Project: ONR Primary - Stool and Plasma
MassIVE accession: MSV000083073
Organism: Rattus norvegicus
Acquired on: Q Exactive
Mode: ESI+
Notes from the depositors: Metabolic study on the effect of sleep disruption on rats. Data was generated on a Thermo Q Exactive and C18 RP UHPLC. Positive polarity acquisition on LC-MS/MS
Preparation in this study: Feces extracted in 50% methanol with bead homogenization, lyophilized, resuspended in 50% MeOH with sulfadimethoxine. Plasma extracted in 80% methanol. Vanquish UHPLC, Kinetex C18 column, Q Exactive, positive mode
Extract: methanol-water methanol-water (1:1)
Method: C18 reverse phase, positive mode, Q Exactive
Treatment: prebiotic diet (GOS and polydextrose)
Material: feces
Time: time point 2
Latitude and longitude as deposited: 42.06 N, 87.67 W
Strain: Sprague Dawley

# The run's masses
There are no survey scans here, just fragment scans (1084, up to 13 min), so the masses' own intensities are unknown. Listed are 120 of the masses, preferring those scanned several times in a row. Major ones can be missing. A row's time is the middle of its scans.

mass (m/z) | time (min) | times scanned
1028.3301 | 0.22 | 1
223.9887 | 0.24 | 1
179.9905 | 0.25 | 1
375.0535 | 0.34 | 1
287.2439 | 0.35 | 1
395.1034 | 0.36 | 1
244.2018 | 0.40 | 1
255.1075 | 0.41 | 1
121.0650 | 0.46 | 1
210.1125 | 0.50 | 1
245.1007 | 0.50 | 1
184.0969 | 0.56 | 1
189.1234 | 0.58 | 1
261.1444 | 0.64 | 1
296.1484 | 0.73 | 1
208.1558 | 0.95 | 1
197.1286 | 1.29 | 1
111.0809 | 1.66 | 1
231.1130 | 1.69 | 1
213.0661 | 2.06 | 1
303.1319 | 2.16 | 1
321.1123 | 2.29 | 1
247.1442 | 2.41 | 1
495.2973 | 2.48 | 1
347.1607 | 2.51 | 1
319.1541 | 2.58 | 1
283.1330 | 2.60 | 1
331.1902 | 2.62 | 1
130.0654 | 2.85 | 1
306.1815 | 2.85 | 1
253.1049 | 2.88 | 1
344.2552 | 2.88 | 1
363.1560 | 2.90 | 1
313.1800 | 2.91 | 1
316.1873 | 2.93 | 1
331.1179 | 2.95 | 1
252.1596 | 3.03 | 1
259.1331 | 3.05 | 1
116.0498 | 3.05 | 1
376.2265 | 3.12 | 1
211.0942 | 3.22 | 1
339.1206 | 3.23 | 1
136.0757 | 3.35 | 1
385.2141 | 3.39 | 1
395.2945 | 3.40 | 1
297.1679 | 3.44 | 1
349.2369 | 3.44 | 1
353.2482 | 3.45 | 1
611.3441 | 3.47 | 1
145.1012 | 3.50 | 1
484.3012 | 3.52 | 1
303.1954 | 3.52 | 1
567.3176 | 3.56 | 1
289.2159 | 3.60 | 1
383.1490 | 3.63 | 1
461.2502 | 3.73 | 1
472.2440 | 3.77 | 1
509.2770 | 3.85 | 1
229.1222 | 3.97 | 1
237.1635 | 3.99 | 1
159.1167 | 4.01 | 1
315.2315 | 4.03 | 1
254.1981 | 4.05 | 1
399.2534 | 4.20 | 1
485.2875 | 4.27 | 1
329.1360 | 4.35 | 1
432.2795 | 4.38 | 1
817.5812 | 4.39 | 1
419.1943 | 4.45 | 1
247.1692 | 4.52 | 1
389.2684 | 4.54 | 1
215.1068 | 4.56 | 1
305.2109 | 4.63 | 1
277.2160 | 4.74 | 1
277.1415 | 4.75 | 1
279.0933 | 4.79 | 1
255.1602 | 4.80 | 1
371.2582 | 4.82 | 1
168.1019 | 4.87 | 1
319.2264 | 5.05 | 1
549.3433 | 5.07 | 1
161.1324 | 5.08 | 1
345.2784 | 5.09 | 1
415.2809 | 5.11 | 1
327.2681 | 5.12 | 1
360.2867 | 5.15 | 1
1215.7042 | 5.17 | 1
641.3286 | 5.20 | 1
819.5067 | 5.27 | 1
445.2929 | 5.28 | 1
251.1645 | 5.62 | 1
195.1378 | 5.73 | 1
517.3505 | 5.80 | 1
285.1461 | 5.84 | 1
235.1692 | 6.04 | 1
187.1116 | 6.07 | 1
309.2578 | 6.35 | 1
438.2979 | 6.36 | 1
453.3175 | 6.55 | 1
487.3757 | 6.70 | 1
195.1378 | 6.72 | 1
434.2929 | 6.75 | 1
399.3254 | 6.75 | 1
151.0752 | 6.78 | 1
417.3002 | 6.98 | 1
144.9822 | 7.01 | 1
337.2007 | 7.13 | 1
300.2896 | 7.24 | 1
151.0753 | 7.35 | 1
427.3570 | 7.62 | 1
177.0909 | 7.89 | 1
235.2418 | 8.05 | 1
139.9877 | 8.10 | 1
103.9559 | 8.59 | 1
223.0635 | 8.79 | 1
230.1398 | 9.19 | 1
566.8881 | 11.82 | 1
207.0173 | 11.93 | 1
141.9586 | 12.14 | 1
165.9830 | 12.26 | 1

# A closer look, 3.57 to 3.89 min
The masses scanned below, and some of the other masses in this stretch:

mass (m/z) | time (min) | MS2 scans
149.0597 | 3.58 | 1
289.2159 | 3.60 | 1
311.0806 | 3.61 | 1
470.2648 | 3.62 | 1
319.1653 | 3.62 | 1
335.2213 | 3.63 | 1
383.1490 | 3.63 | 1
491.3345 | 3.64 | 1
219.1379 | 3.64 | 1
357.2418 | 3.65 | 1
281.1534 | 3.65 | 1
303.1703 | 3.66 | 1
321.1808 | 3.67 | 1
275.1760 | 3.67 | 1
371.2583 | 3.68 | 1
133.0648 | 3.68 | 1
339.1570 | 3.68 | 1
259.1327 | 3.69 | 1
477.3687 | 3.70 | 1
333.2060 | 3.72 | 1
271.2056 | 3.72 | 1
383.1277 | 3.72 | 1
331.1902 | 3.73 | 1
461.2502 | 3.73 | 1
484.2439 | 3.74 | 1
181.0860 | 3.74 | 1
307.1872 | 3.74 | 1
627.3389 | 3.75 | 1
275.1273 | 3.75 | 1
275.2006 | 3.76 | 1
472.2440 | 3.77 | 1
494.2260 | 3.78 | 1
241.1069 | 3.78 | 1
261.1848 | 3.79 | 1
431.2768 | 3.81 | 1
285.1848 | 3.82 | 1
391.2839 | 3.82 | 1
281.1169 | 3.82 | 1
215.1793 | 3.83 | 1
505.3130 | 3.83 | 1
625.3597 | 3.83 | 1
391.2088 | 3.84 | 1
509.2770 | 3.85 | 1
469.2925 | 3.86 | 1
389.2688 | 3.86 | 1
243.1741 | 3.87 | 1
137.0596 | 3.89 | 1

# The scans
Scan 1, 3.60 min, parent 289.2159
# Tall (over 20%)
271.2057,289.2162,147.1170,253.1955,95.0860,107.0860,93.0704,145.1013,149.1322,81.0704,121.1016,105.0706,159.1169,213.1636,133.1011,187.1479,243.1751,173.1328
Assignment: C19H28O2, [M+H]+: Dehydroepiandrosterone or an isomer (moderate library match). CC12CCC3C(CC=C4CC(O)CCC43C)C1CCC2=O The isomer androstanedione (CC12CCC3C(CCC4CC(=O)CCC43C)C1CCC2=O) fits about as well.
Assigned peaks:
  289.2162 = C19H29O2+ precursor
  271.2057 = C19H27O+ loss of H2O
  253.1955 = C19H25+ loss of 2 H2O
  213.1636 = C16H21+ loss of C3H8O2
  187.1479 = C14H19+
  173.1328 = C13H17+
  159.1169 = C12H15+
  149.1322 = C11H17+
  147.1170 = C11H15+
  145.1013 = C11H13+
  133.1011 = C10H13+
  121.1016 = C9H13+
  107.0860 = C8H11+
  105.0706 = C8H9+
  95.0860 = C7H11+
  93.0704 = C7H9+
  81.0704 = C6H9+

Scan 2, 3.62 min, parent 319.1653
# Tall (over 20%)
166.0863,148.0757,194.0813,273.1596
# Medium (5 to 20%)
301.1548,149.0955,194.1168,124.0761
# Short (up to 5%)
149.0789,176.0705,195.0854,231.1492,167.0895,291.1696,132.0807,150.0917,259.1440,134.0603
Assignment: Likely formula C17H22N2O4 ([M+H]+, ion C17H23N2O4+).
Assigned peaks:
  301.1548 = C17H21N2O3+ loss of H2O
  273.1596 = C16H21N2O2+ loss of CH2O2
  194.0813 = C10H12NO3+
  176.0705 = C10H10NO2+
  166.0863 = C9H12NO2+
  149.0955 = C10H13O+
  148.0757 = C9H10NO+
  124.0761 = C7H10NO+

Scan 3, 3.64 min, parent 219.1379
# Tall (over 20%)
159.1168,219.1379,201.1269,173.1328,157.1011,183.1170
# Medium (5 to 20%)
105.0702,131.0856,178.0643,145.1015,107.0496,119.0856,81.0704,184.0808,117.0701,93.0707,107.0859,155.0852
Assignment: Ion formula C14H19O2+; adduct and structure open.
Assigned peaks:
  219.1379 = C14H19O2+ precursor
  201.1269 = C14H17O+ loss of H2O
  183.1170 = C14H15+ loss of 2 H2O
  173.1328 = C13H17+ loss of CH2O2
  159.1168 = C12H15+ loss of C2H4O2
  157.1011 = C12H13+ loss of C2H6O2
  155.0852 = C12H11+
  145.1015 = C11H13+ loss of C3H6O2
  131.0856 = C10H11+ loss of C4H8O2
  119.0856 = C9H11+
  117.0701 = C9H9+
  107.0859 = C8H11+
  107.0496 = C7H7O+
  105.0702 = C8H9+
  93.0707 = C7H9+
  81.0704 = C6H9+

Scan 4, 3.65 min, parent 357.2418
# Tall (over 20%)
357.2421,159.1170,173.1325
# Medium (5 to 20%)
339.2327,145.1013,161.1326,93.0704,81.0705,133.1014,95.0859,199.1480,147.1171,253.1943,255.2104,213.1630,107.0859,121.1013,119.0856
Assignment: Level 3: related to the [M+H]+ ion of Resibufogenin, CC12CCC(O)CC1CCC1C2CCC2(C)C(c3ccc(=O)oc3)CC3OC312, with -CO (-27.9949 Da). So [M+H]+ of C23H32O3. Treat the relationship as a lead only.
Assigned peaks:
  357.2421 = C23H33O3+ precursor
  339.2327 = C23H31O2+ loss of H2O
  255.2104 = C19H27+
  199.1480 = C15H19+
  173.1325 = C13H17+
  161.1326 = C12H17+
  159.1170 = C12H15+
  147.1171 = C11H15+
  145.1013 = C11H13+
  133.1014 = C10H13+
  121.1013 = C9H13+
  119.0856 = C9H11+
  107.0859 = C8H11+
  95.0859 = C7H11+
  93.0704 = C7H9+
  81.0705 = C6H9+

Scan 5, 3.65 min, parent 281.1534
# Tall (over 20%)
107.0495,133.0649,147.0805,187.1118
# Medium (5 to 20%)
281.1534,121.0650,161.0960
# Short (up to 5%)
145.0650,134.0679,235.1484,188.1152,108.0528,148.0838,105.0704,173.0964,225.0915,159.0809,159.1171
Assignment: Ion formula C19H21O2+; adduct and structure open.
Assigned peaks:
  281.1534 = C19H21O2+ precursor
  187.1118 = C13H15O+ loss of C6H6O
  161.0960 = C11H13O+
  147.0805 = C10H11O+
  145.0650 = C10H9O+
  133.0649 = C9H9O+
  121.0650 = C8H9O+
  107.0495 = C7H7O+

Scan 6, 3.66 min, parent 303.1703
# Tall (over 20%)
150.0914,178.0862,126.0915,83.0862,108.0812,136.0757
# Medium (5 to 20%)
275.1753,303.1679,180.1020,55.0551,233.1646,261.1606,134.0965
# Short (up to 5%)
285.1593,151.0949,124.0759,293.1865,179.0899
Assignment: Ion formula C17H23N2O3+; adduct and structure open.
Assigned peaks:
  303.1679 = C17H23N2O3+ precursor
  285.1593 = C17H21N2O2+ loss of H2O
  275.1753 = C16H23N2O2+ loss of CO
  261.1606 = C15H21N2O2+ loss of C2H2O
  233.1646 = C14H21N2O+ loss of C3H2O2
  180.1020 = C10H14NO2+
  178.0862 = C10H12NO2+
  150.0914 = C9H12NO+
  136.0757 = C8H10NO+
  134.0965 = C9H12N+
  126.0915 = C7H12NO+
  108.0812 = C7H10N+
  83.0862 = C6H11+
  55.0551 = C4H7+

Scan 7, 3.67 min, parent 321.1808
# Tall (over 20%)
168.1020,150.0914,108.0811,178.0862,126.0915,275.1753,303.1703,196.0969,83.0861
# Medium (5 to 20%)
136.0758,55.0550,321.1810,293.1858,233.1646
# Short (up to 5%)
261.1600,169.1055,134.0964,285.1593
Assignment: Likely formula C17H24N2O4 ([M+H]+, ion C17H25N2O4+).
Assigned peaks:
  321.1810 = C17H25N2O4+ precursor
  303.1703 = C17H23N2O3+ loss of H2O
  293.1858 = C16H25N2O3+ loss of CO
  275.1753 = C16H23N2O2+ loss of CH2O2
  261.1600 = C15H21N2O2+ loss of C2H4O2
  233.1646 = C14H21N2O+ loss of C3H4O3
  196.0969 = C10H14NO3+
  178.0862 = C10H12NO2+
  168.1020 = C9H14NO2+
  150.0914 = C9H12NO+
  136.0758 = C8H10NO+
  126.0915 = C7H12NO+
  108.0811 = C7H10N+
  83.0861 = C6H11+
  55.0550 = C4H7+

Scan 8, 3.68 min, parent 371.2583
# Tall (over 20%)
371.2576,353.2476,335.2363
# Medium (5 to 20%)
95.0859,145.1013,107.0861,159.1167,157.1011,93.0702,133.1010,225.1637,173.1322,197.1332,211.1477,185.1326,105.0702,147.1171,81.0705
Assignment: Ion formula C24H35O3+; adduct and structure open.
Assigned peaks:
  371.2576 = C24H35O3+ precursor
  353.2476 = C24H33O2+ loss of H2O
  335.2363 = C24H31O+ loss of 2 H2O
  225.1637 = C17H21+
  211.1477 = C16H19+
  197.1332 = C15H17+
  185.1326 = C14H17+
  173.1322 = C13H17+
  159.1167 = C12H15+
  157.1011 = C12H13+
  147.1171 = C11H15+
  145.1013 = C11H13+
  133.1010 = C10H13+
  107.0861 = C8H11+
  105.0702 = C8H9+
  95.0859 = C7H11+
  93.0702 = C7H9+
  81.0705 = C6H9+

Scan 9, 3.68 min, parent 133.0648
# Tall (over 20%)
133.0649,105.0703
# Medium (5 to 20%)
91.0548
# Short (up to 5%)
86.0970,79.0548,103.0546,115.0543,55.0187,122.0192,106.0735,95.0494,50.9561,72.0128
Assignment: Ion formula C9H9O+; adduct and structure open.
Assigned peaks:
  133.0649 = C9H9O+ precursor
  115.0543 = C9H7+ loss of H2O
  105.0703 = C8H9+ loss of CO
  103.0546 = C8H7+ loss of CH2O
  91.0548 = C7H7+ loss of C2H2O
  79.0548 = C6H7+ loss of C3H2O

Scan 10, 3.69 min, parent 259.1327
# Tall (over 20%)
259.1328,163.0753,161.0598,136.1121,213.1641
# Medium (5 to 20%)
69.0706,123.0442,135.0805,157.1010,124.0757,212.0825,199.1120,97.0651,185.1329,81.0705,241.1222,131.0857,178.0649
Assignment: Ion formula C16H19O3+; adduct and structure open.
Assigned peaks:
  259.1328 = C16H19O3+ precursor
  241.1222 = C16H17O2+ loss of H2O
  212.0825 = C14H12O2+•
  199.1120 = C14H15O+ loss of C2H4O2
  185.1329 = C14H17+ loss of C2H2O3
  163.0753 = C10H11O2+ loss of C6H8O
  161.0598 = C10H9O2+ loss of C6H10O
  157.1010 = C12H13+
  135.0805 = C9H11O+
  131.0857 = C10H11+
  123.0442 = C7H7O2+
  97.0651 = C6H9O+
  81.0705 = C6H9+
  69.0706 = C5H9+

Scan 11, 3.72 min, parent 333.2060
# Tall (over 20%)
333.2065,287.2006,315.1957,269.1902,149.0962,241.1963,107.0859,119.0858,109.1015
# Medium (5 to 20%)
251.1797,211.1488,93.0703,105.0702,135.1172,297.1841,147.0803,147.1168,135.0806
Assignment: Ion formula C20H29O4+; adduct and structure open.
Assigned peaks:
  333.2065 = C20H29O4+ precursor
  315.1957 = C20H27O3+ loss of H2O
  287.2006 = C19H27O2+ loss of CH2O2
  269.1902 = C19H25O+ loss of CH2O2 + H2O
  251.1797 = C19H23+
  241.1963 = C18H25+ loss of C2H4O4
  211.1488 = C16H19+
  149.0962 = C10H13O+
  147.1168 = C11H15+
  147.0803 = C10H11O+
  135.1172 = C10H15+
  135.0806 = C9H11O+
  119.0858 = C9H11+
  109.1015 = C8H13+
  107.0859 = C8H11+
  105.0702 = C8H9+
  93.0703 = C7H9+

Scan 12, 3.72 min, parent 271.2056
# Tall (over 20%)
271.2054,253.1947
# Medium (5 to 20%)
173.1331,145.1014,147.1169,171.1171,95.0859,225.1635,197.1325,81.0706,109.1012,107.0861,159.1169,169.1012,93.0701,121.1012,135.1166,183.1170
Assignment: Ion formula C19H27O+; adduct and structure open.
Assigned peaks:
  271.2054 = C19H27O+ precursor
  253.1947 = C19H25+ loss of H2O
  225.1635 = C17H21+ loss of C2H6O
  197.1325 = C15H17+ loss of C4H10O
  183.1170 = C14H15+ loss of C5H12O
  173.1331 = C13H17+ loss of C6H10O
  171.1171 = C13H15+
  169.1012 = C13H13+
  159.1169 = C12H15+
  147.1169 = C11H15+
  145.1014 = C11H13+
  135.1166 = C10H15+
  121.1012 = C9H13+
  109.1012 = C8H13+
  107.0861 = C8H11+
  95.0859 = C7H11+
  93.0701 = C7H9+
  81.0706 = C6H9+

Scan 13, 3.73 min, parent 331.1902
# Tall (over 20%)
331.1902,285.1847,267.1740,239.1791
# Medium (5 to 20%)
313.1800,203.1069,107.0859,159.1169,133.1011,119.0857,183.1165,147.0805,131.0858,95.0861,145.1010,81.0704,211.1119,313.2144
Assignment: Ion formula C20H27O4+; adduct and structure open.
Assigned peaks:
  331.1902 = C20H27O4+ precursor
  313.1800 = C20H25O3+ loss of H2O
  285.1847 = C19H25O2+ loss of CH2O2
  267.1740 = C19H23O+ loss of CH2O2 + H2O
  239.1791 = C18H23+ loss of C2H4O4
  211.1119 = C15H15O+
  203.1069 = C13H15O2+
  183.1165 = C14H15+
  159.1169 = C12H15+
  147.0805 = C10H11O+
  145.1010 = C11H13+
  133.1011 = C10H13+
  131.0858 = C10H11+
  119.0857 = C9H11+
  107.0859 = C8H11+
  95.0861 = C7H11+
  81.0704 = C6H9+

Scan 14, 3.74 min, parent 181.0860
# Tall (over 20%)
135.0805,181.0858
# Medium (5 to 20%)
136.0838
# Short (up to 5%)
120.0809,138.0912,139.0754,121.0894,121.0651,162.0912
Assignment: Likely formula C10H12O3 ([M+H]+, ion C10H13O3+).
Assigned peaks:
  181.0858 = C10H13O3+ precursor
  135.0805 = C9H11O+ loss of CH2O2

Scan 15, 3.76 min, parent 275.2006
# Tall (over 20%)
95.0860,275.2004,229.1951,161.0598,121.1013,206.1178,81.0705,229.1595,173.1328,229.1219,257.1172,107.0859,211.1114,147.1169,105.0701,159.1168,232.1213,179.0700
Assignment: Ion formula C18H27O2+; adduct and structure open.
Assigned peaks:
  275.2004 = C18H27O2+ precursor
  229.1951 = C17H25+ loss of CH2O2
  229.1595 = C16H21O+ loss of C2H6O
  173.1328 = C13H17+
  161.0598 = C10H9O2+
  159.1168 = C12H15+
  147.1169 = C11H15+
  121.1013 = C9H13+
  107.0859 = C8H11+
  105.0701 = C8H9+
  95.0860 = C7H11+
  81.0705 = C6H9+

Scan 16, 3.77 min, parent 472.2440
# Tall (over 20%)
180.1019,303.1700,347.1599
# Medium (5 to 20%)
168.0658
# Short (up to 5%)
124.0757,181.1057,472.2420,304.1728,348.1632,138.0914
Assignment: Tentative composition C25H34N3O6+. Another ion of the same compound would help confirm this.
Assigned peaks:
  472.2420 = C25H34N3O6+ precursor
  347.1599 = C18H23N2O5+
  303.1700 = C17H23N2O3+
  180.1019 = C10H14NO2+
  168.0658 = C8H10NO3+
  124.0757 = C7H10NO+

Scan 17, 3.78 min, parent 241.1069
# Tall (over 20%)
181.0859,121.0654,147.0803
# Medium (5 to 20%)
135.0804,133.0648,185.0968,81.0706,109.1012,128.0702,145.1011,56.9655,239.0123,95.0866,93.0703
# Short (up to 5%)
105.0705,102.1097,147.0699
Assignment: Likely formula C12H16O5 ([M+H]+, ion C12H17O5+).
Assigned peaks:
  181.0859 = C10H13O3+ loss of C2H4O2
  147.0803 = C10H11O+ loss of C2H6O4
  145.1011 = C11H13+ loss of CH4O5
  135.0804 = C9H11O+
  133.0648 = C9H9O+
  121.0654 = C8H9O+
  109.1012 = C8H13+
  105.0705 = C8H9+
  95.0866 = C7H11+
  93.0703 = C7H9+
  81.0706 = C6H9+

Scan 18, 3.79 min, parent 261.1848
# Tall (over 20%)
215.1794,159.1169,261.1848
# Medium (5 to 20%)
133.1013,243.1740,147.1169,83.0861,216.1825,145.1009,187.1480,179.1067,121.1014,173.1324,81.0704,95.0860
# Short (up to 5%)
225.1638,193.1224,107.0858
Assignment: Level 3: related to the [M+H]+ ion of (5xi,9xi,13alpha)-Pimara-7,15-dien-18-oic acid, C=CC1(C)CCC2C(=CCC3C(C)(C(=O)O)CCCC23C)C1, with -C3H6 (-42.0470 Da). Likely C17H24O2, observed as [M+H]+. The scaffold is a hypothesis.
Assigned peaks:
  261.1848 = C17H25O2+ precursor
  243.1740 = C17H23O+ loss of H2O
  225.1638 = C17H21+ loss of 2 H2O
  215.1794 = C16H23+ loss of CH2O2
  193.1224 = C12H17O2+ loss of C5H8
  187.1480 = C14H19+ loss of C3H6O2
  179.1067 = C11H15O2+ loss of C6H10
  173.1324 = C13H17+ loss of C4H8O2
  159.1169 = C12H15+
  147.1169 = C11H15+
  145.1009 = C11H13+
  133.1013 = C10H13+
  121.1014 = C9H13+
  107.0858 = C8H11+
  95.0860 = C7H11+
  83.0861 = C6H11+
  81.0704 = C6H9+

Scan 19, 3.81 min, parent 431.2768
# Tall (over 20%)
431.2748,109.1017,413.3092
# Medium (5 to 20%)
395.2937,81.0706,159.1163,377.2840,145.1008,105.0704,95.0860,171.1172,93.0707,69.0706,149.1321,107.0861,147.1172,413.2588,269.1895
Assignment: Low-mass fragments fit 171.1172 C13H15+, 147.1172 C11H15+, 145.1008 C11H13+, 109.1017 C8H13+, 107.0861 C8H11+, 105.0704 C8H9+, 95.0860 C7H11+. No confident formula. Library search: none.

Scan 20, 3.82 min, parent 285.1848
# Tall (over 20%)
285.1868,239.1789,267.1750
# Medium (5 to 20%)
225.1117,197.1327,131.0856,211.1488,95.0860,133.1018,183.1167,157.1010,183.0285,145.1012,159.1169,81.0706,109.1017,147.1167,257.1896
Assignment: Ion formula C19H25O2+; adduct and structure open.
Assigned peaks:
  285.1868 = C19H25O2+ precursor
  267.1750 = C19H23O+ loss of H2O
  257.1896 = C18H25O+ loss of CO
  239.1789 = C18H23+ loss of CH2O2
  211.1488 = C16H19+ loss of C3H6O2
  197.1327 = C15H17+ loss of C4H8O2
  183.1167 = C14H15+
  159.1169 = C12H15+
  157.1010 = C12H13+
  147.1167 = C11H15+
  145.1012 = C11H13+
  133.1018 = C10H13+
  131.0856 = C10H11+
  109.1017 = C8H13+
  95.0860 = C7H11+
  81.0706 = C6H9+

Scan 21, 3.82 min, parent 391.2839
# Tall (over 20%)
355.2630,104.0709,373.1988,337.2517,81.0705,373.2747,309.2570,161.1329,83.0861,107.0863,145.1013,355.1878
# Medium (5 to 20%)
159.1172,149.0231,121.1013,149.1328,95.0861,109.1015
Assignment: Ion formula C24H39O4+; adduct and structure open. Class: Steroids and steroid derivatives.
Possible structures for C24H38O4 [M+H]+ (probability):
  0.06 3alpha,12beta-Dihydroxy-5beta-chol-9(11)-en-24-oic Acid, CC(CCC(=O)O)C1CCC2C3CCC4CC(O)CCC4(C)C3=CC(O)C12C
  0.05 3beta-Hydroxy-11-oxo-5beta-cholan-24-oic Acid, CC(CCC(=O)O)C1CCC2C3CCC4CC(O)CCC4(C)C3C(=O)CC12C
  0.04 3alpha,7beta-Dihydroxy-5beta-chol-22-en-24-oic Acid, CC(C=CC(=O)O)C1CCC2C3C(O)CC4CC(O)CCC4(C)C3CCC12C
  0.85 not listed
Assigned peaks:
  373.2747 = C24H37O3+ loss of H2O
  355.2630 = C24H35O2+ loss of 2 H2O
  161.1329 = C12H17+
  159.1172 = C12H15+
  149.1328 = C11H17+
  149.0231 = C8H5O3+
  145.1013 = C11H13+
  121.1013 = C9H13+
  109.1015 = C8H13+
  107.0863 = C8H11+
  95.0861 = C7H11+
  83.0861 = C6H11+
  81.0705 = C6H9+

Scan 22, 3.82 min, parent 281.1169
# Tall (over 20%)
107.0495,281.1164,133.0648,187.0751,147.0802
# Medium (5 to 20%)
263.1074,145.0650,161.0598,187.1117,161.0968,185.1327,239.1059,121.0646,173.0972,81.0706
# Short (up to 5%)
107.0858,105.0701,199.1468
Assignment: Ion formula C18H17O3+; adduct and structure open.
Assigned peaks:
  281.1164 = C18H17O3+ precursor
  263.1074 = C18H15O2+ loss of H2O
  187.0751 = C12H11O2+ loss of C6H6O
  173.0972 = C12H13O+
  161.0968 = C11H13O+
  161.0598 = C10H9O2+
  147.0802 = C10H11O+
  145.0650 = C10H9O+
  133.0648 = C9H9O+
  121.0646 = C8H9O+
  107.0858 = C8H11+
  107.0495 = C7H7O+
  105.0701 = C8H9+
  81.0706 = C6H9+

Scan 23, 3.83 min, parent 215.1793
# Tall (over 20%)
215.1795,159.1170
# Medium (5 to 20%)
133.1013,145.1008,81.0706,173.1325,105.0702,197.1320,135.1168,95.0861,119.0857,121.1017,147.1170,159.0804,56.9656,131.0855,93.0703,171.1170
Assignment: Ion formula C16H23+; adduct and structure open.
Assigned peaks:
  215.1795 = C16H23+ precursor
  173.1325 = C13H17+ loss of C3H6
  171.1170 = C13H15+ loss of C3H8
  159.1170 = C12H15+ loss of C4H8
  147.1170 = C11H15+ loss of C5H8
  145.1008 = C11H13+ loss of C5H10
  135.1168 = C10H15+ loss of C6H8
  133.1013 = C10H13+ loss of C6H10
  131.0855 = C10H11+ loss of C6H12
  121.1017 = C9H13+ loss of C7H10
  119.0857 = C9H11+ loss of C7H12
  105.0702 = C8H9+
  95.0861 = C7H11+
  93.0703 = C7H9+
  81.0706 = C6H9+

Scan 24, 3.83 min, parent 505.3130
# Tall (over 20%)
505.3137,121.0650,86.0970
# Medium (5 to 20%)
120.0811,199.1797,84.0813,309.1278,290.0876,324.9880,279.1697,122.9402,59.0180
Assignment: Low-mass fragments fit 121.0650 C8H9O+, 120.0811 C8H10N+, 86.0970 C5H12N+, 84.0813 C5H10N+. Commonly read as 120.0811 (phenylalanine immonium), 86.0970 (leucine or isoleucine immonium), though other structures fit. No confident formula. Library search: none.

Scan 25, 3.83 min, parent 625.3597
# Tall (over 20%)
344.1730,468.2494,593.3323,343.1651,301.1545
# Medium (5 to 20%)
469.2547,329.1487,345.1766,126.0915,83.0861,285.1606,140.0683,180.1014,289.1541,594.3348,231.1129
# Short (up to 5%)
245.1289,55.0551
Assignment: Likely formula C34H48N4O7 ([M+H]+, ion C34H49N4O7+).
Assigned peaks:
  593.3323 = C33H45N4O6+ loss of CH4O
  468.2494 = C26H34N3O5+
  344.1730 = C19H24N2O4+•
  343.1651 = C19H23N2O4+
  301.1545 = C17H21N2O3+
  289.1541 = C16H21N2O3+
  285.1606 = C17H21N2O2+
  245.1289 = C14H17N2O2+
  231.1129 = C13H15N2O2+
  180.1014 = C10H14NO2+
  126.0915 = C7H12NO+
  83.0861 = C6H11+
  55.0551 = C4H7+

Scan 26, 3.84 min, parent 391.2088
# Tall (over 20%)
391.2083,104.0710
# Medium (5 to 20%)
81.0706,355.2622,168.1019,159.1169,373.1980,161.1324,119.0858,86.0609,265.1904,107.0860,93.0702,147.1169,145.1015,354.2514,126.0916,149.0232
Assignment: Likely formula C20H32O6 ([M+Na]+, ion C20H32NaO6+). A better scan would help confirm this.
Assigned peaks:
  391.2083 = C20H32NaO6+ precursor
  373.1980 = C20H30NaO5+ loss of H2O
  161.1324 = C12H17+
  159.1169 = C12H15+
  149.0232 = C8H5O3+
  147.1169 = C11H15+
  145.1015 = C11H13+
  119.0858 = C9H11+
  107.0860 = C8H11+
  93.0702 = C7H9+
  81.0706 = C6H9+

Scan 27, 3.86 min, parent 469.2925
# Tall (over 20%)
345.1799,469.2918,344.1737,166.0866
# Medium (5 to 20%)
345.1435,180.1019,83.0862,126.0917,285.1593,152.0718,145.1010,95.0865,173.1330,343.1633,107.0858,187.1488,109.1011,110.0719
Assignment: Ion formula C27H42NaO5+; adduct and structure open. Another ion of the same compound would help confirm this. Some main peaks are unassigned, so the spectrum may be mixed.

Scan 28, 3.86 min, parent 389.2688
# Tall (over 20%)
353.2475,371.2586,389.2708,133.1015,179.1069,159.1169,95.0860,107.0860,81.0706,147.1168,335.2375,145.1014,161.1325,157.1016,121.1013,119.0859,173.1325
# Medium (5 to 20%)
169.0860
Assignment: Level 3: related to the [M+H]+ ion of 9-acetyl-17-hydroxy-10,14-dimethyl-20-oxahexacyclo[11.9.0.0<2,10>.0<4,9>.0<14, 19>.0<19,21>]docosane, CC(=O)C12CCCCC1CC1C3CC4OC45CC(O)CCC5(C)C3CCC12C, with +O -CH2 (+1.9793 Da). Formula C24H36O4, [M+H]+. The link is tentative.
Assigned peaks:
  389.2708 = C24H37O4+ precursor
  371.2586 = C24H35O3+ loss of H2O
  353.2475 = C24H33O2+ loss of 2 H2O
  335.2375 = C24H31O+ loss of 3 H2O
  179.1069 = C11H15O2+
  173.1325 = C13H17+
  161.1325 = C12H17+
  159.1169 = C12H15+
  157.1016 = C12H13+
  147.1168 = C11H15+
  145.1014 = C11H13+
  133.1015 = C10H13+
  121.1013 = C9H13+
  119.0859 = C9H11+
  107.0860 = C8H11+
  95.0860 = C7H11+
  81.0706 = C6H9+

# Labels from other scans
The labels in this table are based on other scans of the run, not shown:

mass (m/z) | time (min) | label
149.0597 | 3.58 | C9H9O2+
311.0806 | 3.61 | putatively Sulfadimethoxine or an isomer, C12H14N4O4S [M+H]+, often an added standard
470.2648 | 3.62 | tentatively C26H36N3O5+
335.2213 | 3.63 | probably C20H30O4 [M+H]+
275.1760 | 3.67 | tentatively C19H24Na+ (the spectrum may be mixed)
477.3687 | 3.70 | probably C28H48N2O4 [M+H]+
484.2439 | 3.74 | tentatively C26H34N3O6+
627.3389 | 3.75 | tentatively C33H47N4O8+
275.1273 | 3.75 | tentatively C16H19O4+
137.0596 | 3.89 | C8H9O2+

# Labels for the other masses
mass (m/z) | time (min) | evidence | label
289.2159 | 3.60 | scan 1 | tentatively Dehydroepiandrosterone or an isomer, C19H28O2 [M+H]+
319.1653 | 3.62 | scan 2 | probably C17H22N2O4 [M+H]+
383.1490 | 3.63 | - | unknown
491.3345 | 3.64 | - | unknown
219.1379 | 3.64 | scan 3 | C14H19O2+
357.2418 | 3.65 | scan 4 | probably C23H32O3 [M+H]+
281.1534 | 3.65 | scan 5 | C19H21O2+
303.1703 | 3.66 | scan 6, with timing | probably [M+H-H2O]+ of the molecule that gives 321.1808 (C17H24N2O4)
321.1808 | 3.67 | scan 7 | probably C17H24N2O4 [M+H]+
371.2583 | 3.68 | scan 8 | C24H35O3+
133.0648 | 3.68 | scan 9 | C9H9O+
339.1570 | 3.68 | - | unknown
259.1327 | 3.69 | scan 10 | C16H19O3+
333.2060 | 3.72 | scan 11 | C20H29O4+
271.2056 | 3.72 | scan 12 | C19H27O+
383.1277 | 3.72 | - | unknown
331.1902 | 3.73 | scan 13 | C20H27O4+
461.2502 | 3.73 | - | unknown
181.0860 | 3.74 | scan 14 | probably C10H12O3 [M+H]+
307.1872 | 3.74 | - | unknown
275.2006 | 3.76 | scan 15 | C18H27O2+
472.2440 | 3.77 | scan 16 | tentatively C25H34N3O6+
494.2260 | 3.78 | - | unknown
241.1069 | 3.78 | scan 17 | probably C12H16O5 [M+H]+
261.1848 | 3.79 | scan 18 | probably C17H24O2 [M+H]+
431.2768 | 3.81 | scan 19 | unknown
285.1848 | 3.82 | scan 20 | C19H25O2+
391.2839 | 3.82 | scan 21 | C24H39O4+
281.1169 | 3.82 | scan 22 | C18H17O3+
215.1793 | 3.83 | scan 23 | C16H23+
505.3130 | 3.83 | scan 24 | unknown
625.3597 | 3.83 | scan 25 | probably C34H48N4O7 [M+H]+
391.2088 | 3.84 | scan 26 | probably C20H32O6 [M+Na]+
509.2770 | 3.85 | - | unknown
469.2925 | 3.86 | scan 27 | probably C27H42NaO5+ (the spectrum may be mixed)
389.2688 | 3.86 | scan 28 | probably C24H36O4 [M+H]+
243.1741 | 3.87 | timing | probably [M+H-H2O]+ of the molecule that gives 261.1848 (C17H24O2)

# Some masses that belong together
- At 3.67 min, 2 masses probably come from one molecule, C17H24N2O4: 321.1808 [M+H]+ and 303.1703 [M+H-H2O]+.
- At 3.79 min, 2 masses probably come from one molecule, C17H24O2: 261.1848 [M+H]+ and 243.1741 [M+H-H2O]+.